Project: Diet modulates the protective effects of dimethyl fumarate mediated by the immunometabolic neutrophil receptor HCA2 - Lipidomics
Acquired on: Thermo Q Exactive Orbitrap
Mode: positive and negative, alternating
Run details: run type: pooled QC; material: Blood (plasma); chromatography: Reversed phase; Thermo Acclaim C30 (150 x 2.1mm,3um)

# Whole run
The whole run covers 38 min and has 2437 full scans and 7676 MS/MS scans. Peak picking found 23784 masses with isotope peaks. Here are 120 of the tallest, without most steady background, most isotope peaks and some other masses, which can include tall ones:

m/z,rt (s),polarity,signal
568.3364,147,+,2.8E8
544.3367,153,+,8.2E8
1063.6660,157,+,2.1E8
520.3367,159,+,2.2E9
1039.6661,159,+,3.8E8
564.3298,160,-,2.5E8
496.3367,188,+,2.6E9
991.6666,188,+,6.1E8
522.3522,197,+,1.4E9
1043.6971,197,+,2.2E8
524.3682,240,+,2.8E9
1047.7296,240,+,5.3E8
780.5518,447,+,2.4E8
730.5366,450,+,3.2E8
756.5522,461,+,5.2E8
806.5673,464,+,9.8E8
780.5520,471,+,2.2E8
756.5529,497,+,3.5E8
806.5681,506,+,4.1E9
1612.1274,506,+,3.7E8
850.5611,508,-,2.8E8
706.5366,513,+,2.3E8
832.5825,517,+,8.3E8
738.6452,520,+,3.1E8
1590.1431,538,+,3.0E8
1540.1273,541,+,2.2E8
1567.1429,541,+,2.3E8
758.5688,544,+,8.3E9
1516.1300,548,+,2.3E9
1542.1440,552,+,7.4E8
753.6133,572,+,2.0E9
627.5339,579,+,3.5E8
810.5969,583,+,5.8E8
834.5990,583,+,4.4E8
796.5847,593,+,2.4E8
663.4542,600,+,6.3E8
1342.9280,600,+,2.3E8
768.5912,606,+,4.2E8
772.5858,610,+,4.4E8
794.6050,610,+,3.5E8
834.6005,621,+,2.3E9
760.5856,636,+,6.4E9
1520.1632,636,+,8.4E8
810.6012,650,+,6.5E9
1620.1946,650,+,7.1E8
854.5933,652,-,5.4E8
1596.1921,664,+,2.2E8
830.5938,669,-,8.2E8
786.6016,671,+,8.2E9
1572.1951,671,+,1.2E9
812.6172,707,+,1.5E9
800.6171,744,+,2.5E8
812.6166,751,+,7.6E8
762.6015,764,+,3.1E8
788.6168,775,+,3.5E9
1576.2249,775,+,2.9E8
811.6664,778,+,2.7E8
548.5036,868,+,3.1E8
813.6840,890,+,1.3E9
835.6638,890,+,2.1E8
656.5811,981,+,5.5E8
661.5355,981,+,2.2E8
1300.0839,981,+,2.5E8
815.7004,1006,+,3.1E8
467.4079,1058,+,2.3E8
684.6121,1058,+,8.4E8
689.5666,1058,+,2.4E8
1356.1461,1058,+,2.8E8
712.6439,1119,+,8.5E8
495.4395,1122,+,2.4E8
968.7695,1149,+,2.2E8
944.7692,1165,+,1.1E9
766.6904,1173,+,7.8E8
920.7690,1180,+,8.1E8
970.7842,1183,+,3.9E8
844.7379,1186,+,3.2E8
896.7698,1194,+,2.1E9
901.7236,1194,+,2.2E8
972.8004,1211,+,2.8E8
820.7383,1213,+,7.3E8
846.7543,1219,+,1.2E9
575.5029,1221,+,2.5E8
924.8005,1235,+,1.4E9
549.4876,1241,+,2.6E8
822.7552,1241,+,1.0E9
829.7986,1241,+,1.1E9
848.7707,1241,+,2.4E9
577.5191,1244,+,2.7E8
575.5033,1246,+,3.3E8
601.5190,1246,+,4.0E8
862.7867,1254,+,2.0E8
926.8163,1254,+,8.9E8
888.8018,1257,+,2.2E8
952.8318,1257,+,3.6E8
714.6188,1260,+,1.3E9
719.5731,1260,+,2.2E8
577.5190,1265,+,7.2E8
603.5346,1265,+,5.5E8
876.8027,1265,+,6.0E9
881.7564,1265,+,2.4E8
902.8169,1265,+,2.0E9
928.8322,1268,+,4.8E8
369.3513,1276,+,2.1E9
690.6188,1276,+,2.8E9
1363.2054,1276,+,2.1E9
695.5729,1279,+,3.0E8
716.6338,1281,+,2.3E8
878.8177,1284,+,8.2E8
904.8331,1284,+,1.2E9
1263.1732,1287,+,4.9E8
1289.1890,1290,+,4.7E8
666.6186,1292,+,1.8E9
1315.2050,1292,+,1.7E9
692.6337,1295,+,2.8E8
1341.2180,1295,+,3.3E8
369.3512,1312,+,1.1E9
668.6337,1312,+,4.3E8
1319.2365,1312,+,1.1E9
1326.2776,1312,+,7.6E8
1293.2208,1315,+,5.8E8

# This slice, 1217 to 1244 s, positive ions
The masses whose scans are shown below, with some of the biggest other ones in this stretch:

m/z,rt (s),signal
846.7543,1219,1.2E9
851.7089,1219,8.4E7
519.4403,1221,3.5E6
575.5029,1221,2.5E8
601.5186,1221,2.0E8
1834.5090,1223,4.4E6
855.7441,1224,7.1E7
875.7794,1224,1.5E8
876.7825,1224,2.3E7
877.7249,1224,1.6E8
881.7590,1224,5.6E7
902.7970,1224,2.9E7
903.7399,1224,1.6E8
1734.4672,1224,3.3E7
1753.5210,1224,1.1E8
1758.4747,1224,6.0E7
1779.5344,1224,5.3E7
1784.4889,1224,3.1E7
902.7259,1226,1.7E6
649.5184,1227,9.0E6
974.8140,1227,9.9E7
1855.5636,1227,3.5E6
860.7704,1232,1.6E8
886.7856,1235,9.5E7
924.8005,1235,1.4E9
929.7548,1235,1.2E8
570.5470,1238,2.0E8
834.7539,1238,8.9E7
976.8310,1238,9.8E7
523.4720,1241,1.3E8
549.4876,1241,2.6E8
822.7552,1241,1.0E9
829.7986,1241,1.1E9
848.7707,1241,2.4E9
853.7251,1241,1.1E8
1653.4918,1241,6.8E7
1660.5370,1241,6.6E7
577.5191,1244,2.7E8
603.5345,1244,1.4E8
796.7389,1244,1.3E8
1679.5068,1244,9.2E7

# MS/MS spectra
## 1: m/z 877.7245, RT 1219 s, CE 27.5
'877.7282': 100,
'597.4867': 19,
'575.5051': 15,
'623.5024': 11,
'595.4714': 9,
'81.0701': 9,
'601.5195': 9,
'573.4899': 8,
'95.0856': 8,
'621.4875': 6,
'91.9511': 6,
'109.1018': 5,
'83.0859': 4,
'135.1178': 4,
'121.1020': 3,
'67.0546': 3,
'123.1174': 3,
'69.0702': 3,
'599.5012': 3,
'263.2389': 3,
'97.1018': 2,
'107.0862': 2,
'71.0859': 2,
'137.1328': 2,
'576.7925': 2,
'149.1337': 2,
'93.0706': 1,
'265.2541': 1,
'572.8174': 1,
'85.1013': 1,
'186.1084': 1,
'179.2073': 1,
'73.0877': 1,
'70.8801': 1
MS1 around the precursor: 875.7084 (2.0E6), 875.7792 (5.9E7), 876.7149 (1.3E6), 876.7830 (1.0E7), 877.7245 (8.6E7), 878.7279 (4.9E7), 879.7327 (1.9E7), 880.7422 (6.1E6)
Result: Likely formula C55H98O6 ([M+Na]+, ion C55H98NaO6+).
Peaks: 877.7282 C55H98NaO6+ precursor; 621.4875 C39H66NaO4+; 265.2541 C18H33O+; 263.2389 C18H31O+; 149.1337 C11H17+; 137.1328 C10H17+; 135.1178 C10H15+; 123.1174 C9H15+; 121.1020 C9H13+; 109.1018 C8H13+; 107.0862 C8H11+; 97.1018 C7H13+; 95.0856 C7H11+; 93.0706 C7H9+; 85.1013 C6H13+; 83.0859 C6H11+; 81.0701 C6H9+; 71.0859 C5H11+; 69.0702 C5H9+; 67.0546 C5H7+

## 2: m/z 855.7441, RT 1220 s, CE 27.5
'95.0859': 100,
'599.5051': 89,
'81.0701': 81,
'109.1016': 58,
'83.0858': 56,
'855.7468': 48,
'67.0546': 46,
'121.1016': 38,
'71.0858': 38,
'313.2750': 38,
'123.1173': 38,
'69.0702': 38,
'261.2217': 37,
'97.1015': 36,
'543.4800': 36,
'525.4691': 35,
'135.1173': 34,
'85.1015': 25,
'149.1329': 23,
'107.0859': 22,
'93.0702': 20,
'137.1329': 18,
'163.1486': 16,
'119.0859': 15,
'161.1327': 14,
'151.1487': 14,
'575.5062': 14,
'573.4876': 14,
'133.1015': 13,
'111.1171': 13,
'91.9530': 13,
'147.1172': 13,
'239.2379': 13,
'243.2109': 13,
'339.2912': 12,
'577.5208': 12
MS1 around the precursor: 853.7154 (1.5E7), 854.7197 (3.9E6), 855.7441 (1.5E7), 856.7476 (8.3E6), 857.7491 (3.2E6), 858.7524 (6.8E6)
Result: Elutes with scan 1, and together they fit one molecule, C55H98O6, as [M+Na]+ there and [M+H]+ here. The ion is then C55H99O6+.
Peaks: 855.7468 C55H99O6+ precursor; 599.5051 C39H67O4+; 577.5208 C37H69O4+; 575.5062 C37H67O4+; 573.4876 C37H65O4+; 543.4800 C36H63O3+; 525.4691 C36H61O2+; 339.2912 C21H39O3+; 313.2750 C19H37O3+; 261.2217 C18H29O+; 243.2109 C18H27+; 239.2379 C16H31O+; 163.1486 C12H19+; 161.1327 C12H17+; 151.1487 C11H19+; 149.1329 C11H17+; 147.1172 C11H15+; 137.1329 C10H17+; 135.1173 C10H15+; 133.1015 C10H13+; 123.1173 C9H15+; 121.1016 C9H13+; 119.0859 C9H11+; 111.1171 C8H15+; 109.1016 C8H13+; 107.0859 C8H11+; 97.1015 C7H13+; 95.0859 C7H11+; 93.0702 C7H9+; 85.1015 C6H13+; 83.0858 C6H11+; 81.0701 C6H9+; 71.0858 C5H11+; 69.0702 C5H9+; 67.0546 C5H7+

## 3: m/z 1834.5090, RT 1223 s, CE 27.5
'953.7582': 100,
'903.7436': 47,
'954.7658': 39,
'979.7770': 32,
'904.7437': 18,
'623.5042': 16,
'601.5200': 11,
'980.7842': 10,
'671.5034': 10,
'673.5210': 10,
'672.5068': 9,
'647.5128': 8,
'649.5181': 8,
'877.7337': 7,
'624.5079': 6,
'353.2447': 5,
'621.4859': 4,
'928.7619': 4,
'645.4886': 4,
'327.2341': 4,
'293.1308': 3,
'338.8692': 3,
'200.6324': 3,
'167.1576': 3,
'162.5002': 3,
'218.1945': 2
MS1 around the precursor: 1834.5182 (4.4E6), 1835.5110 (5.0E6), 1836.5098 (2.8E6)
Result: Tentative composition C120H201O12+. Another ion of the same compound would help confirm this. Much of the strong signal is not assigned to this ion.

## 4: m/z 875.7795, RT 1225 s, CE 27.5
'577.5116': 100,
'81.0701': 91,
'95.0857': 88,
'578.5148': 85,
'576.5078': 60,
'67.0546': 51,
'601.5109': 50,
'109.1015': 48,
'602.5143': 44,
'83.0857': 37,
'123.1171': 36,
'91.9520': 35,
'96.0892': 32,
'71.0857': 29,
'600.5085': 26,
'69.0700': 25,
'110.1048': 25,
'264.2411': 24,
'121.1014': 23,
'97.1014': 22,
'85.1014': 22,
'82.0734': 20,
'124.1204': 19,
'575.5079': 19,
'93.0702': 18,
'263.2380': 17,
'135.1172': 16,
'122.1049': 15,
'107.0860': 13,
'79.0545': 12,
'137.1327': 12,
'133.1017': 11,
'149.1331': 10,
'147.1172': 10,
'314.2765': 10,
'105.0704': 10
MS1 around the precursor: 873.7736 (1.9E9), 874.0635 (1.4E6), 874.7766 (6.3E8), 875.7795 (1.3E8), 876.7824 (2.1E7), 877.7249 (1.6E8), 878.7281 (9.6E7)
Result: Tentative composition C54H103N2O6+. Another ion of the same compound would help confirm this.
Peaks: 602.5143 C38H68NO4+; 578.5148 C36H68NO4+; 575.5079 C37H67O4+; 263.2380 C18H31O+; 149.1331 C11H17+; 147.1172 C11H15+; 137.1327 C10H17+; 135.1172 C10H15+; 133.1017 C10H13+; 123.1171 C9H15+; 121.1014 C9H13+; 109.1015 C8H13+; 107.0860 C8H11+; 105.0704 C8H9+; 97.1014 C7H13+; 95.0857 C7H11+; 93.0702 C7H9+; 85.1014 C6H13+; 83.0857 C6H11+; 81.0701 C6H9+; 79.0545 C6H7+; 71.0857 C5H11+; 69.0700 C5H9+; 67.0546 C5H7+

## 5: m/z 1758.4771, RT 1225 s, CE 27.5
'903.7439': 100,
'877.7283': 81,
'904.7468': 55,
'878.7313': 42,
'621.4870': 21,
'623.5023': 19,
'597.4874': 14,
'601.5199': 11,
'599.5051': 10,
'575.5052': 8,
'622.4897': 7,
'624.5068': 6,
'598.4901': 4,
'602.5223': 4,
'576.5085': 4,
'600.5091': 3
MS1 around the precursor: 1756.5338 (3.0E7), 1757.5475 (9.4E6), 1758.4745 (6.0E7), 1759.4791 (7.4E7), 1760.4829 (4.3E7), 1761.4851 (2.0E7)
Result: Tentative composition C114H197O12+. Another ion of the same compound would help confirm this. Much of the strong signal is not assigned to this ion.

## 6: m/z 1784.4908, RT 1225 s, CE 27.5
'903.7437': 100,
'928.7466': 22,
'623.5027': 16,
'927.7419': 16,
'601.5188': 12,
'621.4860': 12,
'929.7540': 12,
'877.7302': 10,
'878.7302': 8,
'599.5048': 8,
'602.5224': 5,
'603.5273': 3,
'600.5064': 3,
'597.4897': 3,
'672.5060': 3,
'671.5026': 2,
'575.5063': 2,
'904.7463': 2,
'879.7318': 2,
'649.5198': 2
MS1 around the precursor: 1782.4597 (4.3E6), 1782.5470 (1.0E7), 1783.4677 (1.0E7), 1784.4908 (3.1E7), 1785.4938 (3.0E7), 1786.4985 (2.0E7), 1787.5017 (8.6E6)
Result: Composition C114H200NaO12+; not identified further. Another ion of the same compound would help confirm this. Much of the strong signal is not assigned to this ion.

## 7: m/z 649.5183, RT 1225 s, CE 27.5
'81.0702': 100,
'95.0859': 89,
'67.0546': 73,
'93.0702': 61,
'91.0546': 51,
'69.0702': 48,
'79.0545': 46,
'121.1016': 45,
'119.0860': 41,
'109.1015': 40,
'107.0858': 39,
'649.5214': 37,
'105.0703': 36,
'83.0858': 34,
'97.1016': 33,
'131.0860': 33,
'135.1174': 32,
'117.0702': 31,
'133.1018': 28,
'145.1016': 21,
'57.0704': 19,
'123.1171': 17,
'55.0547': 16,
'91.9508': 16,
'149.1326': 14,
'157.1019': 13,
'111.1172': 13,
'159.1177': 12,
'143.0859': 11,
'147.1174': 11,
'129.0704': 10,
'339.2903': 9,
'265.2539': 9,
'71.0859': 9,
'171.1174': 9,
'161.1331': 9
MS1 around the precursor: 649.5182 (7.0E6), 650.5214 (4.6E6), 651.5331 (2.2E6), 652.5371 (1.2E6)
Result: Likely formula C43H70O5 ([M+H-H2O]+, ion C43H69O4+). Likely class: Glycerolipids.
Peaks: 649.5214 C43H69O4+ precursor; 339.2903 C21H39O3+; 265.2539 C18H33O+; 171.1174 C13H15+; 161.1331 C12H17+; 159.1177 C12H15+; 157.1019 C12H13+; 149.1326 C11H17+; 147.1174 C11H15+; 145.1016 C11H13+; 143.0859 C11H11+; 135.1174 C10H15+; 133.1018 C10H13+; 131.0860 C10H11+; 129.0704 C10H9+; 123.1171 C9H15+; 121.1016 C9H13+; 119.0860 C9H11+; 117.0702 C9H9+; 111.1172 C8H15+; 109.1015 C8H13+; 107.0858 C8H11+; 105.0703 C8H9+; 97.1016 C7H13+; 95.0859 C7H11+; 93.0702 C7H9+; 91.0546 C7H7+; 83.0858 C6H11+; 81.0702 C6H9+; 79.0545 C6H7+; 71.0859 C5H11+; 69.0702 C5H9+; 67.0546 C5H7+; 57.0704 C4H9+; 55.0547 C4H7+

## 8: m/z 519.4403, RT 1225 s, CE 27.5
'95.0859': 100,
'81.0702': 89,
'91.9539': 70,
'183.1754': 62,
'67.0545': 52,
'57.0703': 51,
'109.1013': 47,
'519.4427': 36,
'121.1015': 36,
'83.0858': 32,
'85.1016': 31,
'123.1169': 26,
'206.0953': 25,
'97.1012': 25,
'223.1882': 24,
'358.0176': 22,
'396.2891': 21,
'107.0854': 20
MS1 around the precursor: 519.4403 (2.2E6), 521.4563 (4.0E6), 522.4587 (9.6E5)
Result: Tentative composition C33H59O4+.
Peaks: 519.4427 C33H59O4+ precursor; 183.1754 C12H23O+; 123.1169 C9H15+; 121.1015 C9H13+; 109.1013 C8H13+; 107.0854 C8H11+; 97.1012 C7H13+; 95.0859 C7H11+; 85.1016 C6H13+; 83.0858 C6H11+; 81.0702 C6H9+; 67.0545 C5H7+; 57.0703 C4H9+

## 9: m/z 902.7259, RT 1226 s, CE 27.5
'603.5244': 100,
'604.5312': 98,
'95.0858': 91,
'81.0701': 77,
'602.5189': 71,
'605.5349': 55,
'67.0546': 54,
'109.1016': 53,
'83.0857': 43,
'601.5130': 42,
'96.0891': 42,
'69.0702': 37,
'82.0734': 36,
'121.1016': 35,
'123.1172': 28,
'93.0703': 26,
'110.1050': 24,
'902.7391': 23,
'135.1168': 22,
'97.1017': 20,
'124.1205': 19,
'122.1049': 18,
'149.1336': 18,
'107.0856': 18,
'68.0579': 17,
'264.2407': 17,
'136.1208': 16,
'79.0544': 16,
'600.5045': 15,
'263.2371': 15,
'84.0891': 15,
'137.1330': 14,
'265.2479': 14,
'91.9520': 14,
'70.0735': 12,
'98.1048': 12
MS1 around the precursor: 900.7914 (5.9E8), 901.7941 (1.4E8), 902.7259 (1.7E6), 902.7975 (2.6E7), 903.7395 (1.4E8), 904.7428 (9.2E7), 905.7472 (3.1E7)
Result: Small ions: 149.1336 C11H17+, 137.1330 C10H17+, 123.1172 C9H15+, 121.1016 C9H13+, 109.1016 C8H13+, 107.0856 C8H11+, 97.1017 C7H13+, 95.0858 C7H11+, 93.0703 C7H9+, 83.0857 C6H11+, 81.0701 C6H9+, 79.0544 C6H7+, 69.0702 C5H9+, 67.0546 C5H7+. Formula: undetermined. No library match. The spectrum may be mixed.

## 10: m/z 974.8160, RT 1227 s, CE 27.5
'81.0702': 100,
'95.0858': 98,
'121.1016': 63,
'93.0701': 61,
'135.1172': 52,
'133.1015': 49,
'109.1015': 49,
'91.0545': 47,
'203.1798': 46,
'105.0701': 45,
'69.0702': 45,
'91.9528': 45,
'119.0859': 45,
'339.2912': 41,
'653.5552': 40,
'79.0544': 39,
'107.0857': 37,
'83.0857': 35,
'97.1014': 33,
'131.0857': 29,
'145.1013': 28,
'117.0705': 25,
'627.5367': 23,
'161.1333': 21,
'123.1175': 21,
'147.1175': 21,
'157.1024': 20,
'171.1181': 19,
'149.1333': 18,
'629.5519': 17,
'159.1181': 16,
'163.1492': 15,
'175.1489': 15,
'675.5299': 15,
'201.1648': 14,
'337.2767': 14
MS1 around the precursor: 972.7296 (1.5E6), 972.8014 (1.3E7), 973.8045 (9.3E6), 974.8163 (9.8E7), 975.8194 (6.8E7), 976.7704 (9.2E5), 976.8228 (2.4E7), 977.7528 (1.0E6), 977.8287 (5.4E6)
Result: Tentative composition C63H108NO6+.
Peaks: 653.5552 C43H73O4+; 629.5519 C41H73O4+; 627.5367 C41H71O4+; 339.2912 C21H39O3+; 337.2767 C21H37O3+; 203.1798 C15H23+; 201.1648 C15H21+; 175.1489 C13H19+; 171.1181 C13H15+; 163.1492 C12H19+; 161.1333 C12H17+; 159.1181 C12H15+; 157.1024 C12H13+; 149.1333 C11H17+; 147.1175 C11H15+; 145.1013 C11H13+; 135.1172 C10H15+; 133.1015 C10H13+; 131.0857 C10H11+; 123.1175 C9H15+; 121.1016 C9H13+; 119.0859 C9H11+; 117.0705 C9H9+; 109.1015 C8H13+; 107.0857 C8H11+; 105.0701 C8H9+; 97.1014 C7H13+; 95.0858 C7H11+; 93.0701 C7H9+; 91.0545 C7H7+; 83.0857 C6H11+; 81.0702 C6H9+; 79.0544 C6H7+; 69.0702 C5H9+

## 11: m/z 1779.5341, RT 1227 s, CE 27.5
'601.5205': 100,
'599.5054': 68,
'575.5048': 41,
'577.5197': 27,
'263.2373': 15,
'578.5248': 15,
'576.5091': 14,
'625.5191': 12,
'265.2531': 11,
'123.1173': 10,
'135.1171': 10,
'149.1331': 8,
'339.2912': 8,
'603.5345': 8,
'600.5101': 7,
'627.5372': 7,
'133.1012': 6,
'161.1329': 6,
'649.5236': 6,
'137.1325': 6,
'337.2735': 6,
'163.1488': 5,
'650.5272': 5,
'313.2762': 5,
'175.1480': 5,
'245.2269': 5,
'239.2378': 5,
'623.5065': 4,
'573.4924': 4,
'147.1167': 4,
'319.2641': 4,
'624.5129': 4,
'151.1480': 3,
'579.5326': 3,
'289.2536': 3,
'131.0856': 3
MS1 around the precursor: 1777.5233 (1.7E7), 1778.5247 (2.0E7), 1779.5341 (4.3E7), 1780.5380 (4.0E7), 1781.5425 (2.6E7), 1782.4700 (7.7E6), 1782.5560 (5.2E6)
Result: Composition C114H204NO12+; not identified further. Another ion of the same compound would help confirm this. Much of the strong signal is not assigned to this ion.

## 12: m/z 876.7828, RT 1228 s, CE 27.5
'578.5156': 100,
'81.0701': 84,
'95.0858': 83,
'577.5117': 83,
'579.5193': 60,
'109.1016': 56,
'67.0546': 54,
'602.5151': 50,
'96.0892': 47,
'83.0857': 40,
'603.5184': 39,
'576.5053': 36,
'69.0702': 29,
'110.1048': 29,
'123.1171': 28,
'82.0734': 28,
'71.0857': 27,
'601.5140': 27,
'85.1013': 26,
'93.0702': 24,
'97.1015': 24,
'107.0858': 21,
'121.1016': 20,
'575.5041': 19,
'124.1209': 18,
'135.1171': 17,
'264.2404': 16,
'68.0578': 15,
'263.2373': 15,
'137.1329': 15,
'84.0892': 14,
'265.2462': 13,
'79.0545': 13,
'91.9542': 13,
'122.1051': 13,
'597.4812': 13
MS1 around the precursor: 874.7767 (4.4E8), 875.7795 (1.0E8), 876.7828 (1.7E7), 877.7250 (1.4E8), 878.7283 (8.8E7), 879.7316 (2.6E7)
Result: Small ions: 137.1329 C10H17+, 135.1171 C10H15+, 123.1171 C9H15+, 121.1016 C9H13+, 109.1016 C8H13+, 107.0858 C8H11+, 97.1015 C7H13+, 95.0858 C7H11+, 93.0702 C7H9+, 85.1013 C6H13+, 83.0857 C6H11+, 81.0701 C6H9+, 79.0545 C6H7+, 71.0857 C5H11+, 69.0702 C5H9+, 67.0546 C5H7+. Formula: undetermined. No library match.

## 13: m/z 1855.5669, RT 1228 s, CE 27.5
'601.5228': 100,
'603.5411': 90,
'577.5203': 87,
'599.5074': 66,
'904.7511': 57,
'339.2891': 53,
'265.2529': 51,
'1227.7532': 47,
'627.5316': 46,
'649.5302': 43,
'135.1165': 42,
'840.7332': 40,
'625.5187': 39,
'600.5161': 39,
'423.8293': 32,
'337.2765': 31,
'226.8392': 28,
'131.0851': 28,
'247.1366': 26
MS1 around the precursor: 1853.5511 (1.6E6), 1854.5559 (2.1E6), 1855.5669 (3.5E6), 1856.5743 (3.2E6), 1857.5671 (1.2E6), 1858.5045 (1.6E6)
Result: Composition C120H208NO12+; not identified further. Another ion of the same compound would help confirm this. Much of the strong signal is not assigned to this ion.

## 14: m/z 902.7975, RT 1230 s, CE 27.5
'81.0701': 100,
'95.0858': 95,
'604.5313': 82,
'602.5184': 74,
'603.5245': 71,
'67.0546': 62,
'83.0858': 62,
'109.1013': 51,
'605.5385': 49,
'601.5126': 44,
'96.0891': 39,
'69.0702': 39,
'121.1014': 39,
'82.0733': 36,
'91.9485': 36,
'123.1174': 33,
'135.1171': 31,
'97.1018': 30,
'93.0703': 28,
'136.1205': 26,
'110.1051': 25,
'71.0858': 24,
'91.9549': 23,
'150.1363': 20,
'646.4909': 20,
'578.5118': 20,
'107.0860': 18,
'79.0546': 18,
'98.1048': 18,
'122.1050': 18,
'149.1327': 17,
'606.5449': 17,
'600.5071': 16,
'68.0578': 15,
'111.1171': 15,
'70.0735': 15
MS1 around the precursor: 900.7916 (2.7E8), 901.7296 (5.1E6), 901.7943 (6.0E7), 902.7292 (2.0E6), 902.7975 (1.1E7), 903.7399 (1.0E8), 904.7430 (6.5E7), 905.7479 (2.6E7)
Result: Small ions: 149.1327 C11H17+, 135.1171 C10H15+, 123.1174 C9H15+, 121.1014 C9H13+, 111.1171 C8H15+, 109.1013 C8H13+, 107.0860 C8H11+, 97.1018 C7H13+, 95.0858 C7H11+, 93.0703 C7H9+, 83.0858 C6H11+, 81.0701 C6H9+, 79.0546 C6H7+, 71.0858 C5H11+, 69.0702 C5H9+, 67.0546 C5H7+. Formula: undetermined. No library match.

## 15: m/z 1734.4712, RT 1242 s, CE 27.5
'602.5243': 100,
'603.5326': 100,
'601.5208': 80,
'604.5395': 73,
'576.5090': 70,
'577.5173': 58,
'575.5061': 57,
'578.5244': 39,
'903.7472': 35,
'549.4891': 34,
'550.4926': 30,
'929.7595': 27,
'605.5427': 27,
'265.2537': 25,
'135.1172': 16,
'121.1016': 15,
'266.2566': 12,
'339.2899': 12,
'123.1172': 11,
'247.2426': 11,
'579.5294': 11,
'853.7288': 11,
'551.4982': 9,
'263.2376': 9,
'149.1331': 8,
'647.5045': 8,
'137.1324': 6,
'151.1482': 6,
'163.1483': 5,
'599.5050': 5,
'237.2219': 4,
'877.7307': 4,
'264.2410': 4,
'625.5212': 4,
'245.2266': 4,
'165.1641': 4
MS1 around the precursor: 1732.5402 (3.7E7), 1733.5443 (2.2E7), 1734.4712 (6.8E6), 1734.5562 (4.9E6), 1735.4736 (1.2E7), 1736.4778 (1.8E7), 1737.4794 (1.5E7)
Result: Tentative composition C112H197O12+. Another ion of the same compound would help confirm this. Much of the strong signal is not assigned to this ion.

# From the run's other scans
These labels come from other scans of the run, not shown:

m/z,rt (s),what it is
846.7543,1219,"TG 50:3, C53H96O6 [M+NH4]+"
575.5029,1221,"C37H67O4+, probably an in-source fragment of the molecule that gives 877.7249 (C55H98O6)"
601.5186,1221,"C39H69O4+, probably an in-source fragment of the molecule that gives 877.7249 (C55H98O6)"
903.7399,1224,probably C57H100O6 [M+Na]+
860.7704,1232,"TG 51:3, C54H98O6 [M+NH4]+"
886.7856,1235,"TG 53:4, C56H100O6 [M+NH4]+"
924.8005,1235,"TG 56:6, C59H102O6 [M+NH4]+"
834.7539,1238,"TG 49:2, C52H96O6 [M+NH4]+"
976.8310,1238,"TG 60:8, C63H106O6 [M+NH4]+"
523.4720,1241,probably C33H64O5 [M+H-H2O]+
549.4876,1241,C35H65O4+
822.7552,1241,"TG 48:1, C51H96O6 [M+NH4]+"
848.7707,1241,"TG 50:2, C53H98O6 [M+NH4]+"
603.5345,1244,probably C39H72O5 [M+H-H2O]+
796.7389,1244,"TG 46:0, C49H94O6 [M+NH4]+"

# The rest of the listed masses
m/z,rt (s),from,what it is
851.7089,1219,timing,probably [M+Na]+ of the molecule that gives 846.7543 (TG 50:3)
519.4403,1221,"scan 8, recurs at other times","tentatively C33H59O4+ (perhaps background, or a peak's tail)"
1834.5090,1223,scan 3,tentatively C120H201O12+ (the spectrum may be mixed)
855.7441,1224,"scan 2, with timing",probably [M+H]+ of the molecule that gives 877.7249 (C55H98O6)
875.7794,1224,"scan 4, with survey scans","probably an isotope peak of 872.7707, and not the ion that its scan alone suggests"
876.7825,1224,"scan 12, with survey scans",probably an isotope peak of 872.7707
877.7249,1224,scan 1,probably C55H98O6 [M+Na]+
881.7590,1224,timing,probably [M+H]+ of the molecule that gives 903.7399 (C57H100O6)
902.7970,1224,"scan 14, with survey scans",probably an isotope peak of 898.7854
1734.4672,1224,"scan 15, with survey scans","probably an isotope peak of 1732.4591, and not the ion that its scan alone suggests"
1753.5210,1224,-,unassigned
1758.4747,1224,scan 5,tentatively C114H197O12+ (the spectrum may be mixed)
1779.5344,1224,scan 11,probably C114H204NO12+ (the spectrum may be mixed)
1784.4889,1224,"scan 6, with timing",probably [2M+Na]+ of the molecule that gives 903.7399 (C57H100O6)
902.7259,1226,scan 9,unassigned
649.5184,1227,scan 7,probably C43H70O5 [M+H-H2O]+
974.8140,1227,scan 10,tentatively C63H108NO6+
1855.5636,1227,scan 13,probably C120H208NO12+ (the spectrum may be mixed)
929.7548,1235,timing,probably [M+Na]+ of the molecule that gives 924.8005 (TG 56:6)
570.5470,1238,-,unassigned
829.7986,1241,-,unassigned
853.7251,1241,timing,probably [M+Na]+ of the molecule that gives 848.7707 (TG 50:2)
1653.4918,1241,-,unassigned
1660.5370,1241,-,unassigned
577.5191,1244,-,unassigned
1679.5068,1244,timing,probably [2M+NH4]+ of the molecule that gives 848.7707 (TG 50:2)

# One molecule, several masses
- At 1219 s, 2 masses probably come from one molecule, TG 50:3 (C53H96O6): 846.7543 [M+NH4]+ and 851.7089 [M+Na]+.
- At 1224 s, 4 masses probably come from one molecule, C55H98O6: 877.7249 [M+Na]+, 855.7441 [M+H]+, 575.5029 fragment and 601.5186 fragment.
- At 1224 s, 3 masses probably come from one molecule, C57H100O6: 903.7399 [M+Na]+, 881.7590 [M+H]+ and 1784.4889 [2M+Na]+.
- At 1235 s, 2 masses probably come from one molecule, TG 56:6 (C59H102O6): 924.8005 [M+NH4]+ and 929.7548 [M+Na]+.
- At 1241 s, 3 masses probably come from one molecule, TG 50:2 (C53H98O6): 848.7707 [M+NH4]+, 853.7251 [M+Na]+ and 1679.5068 [2M+NH4]+.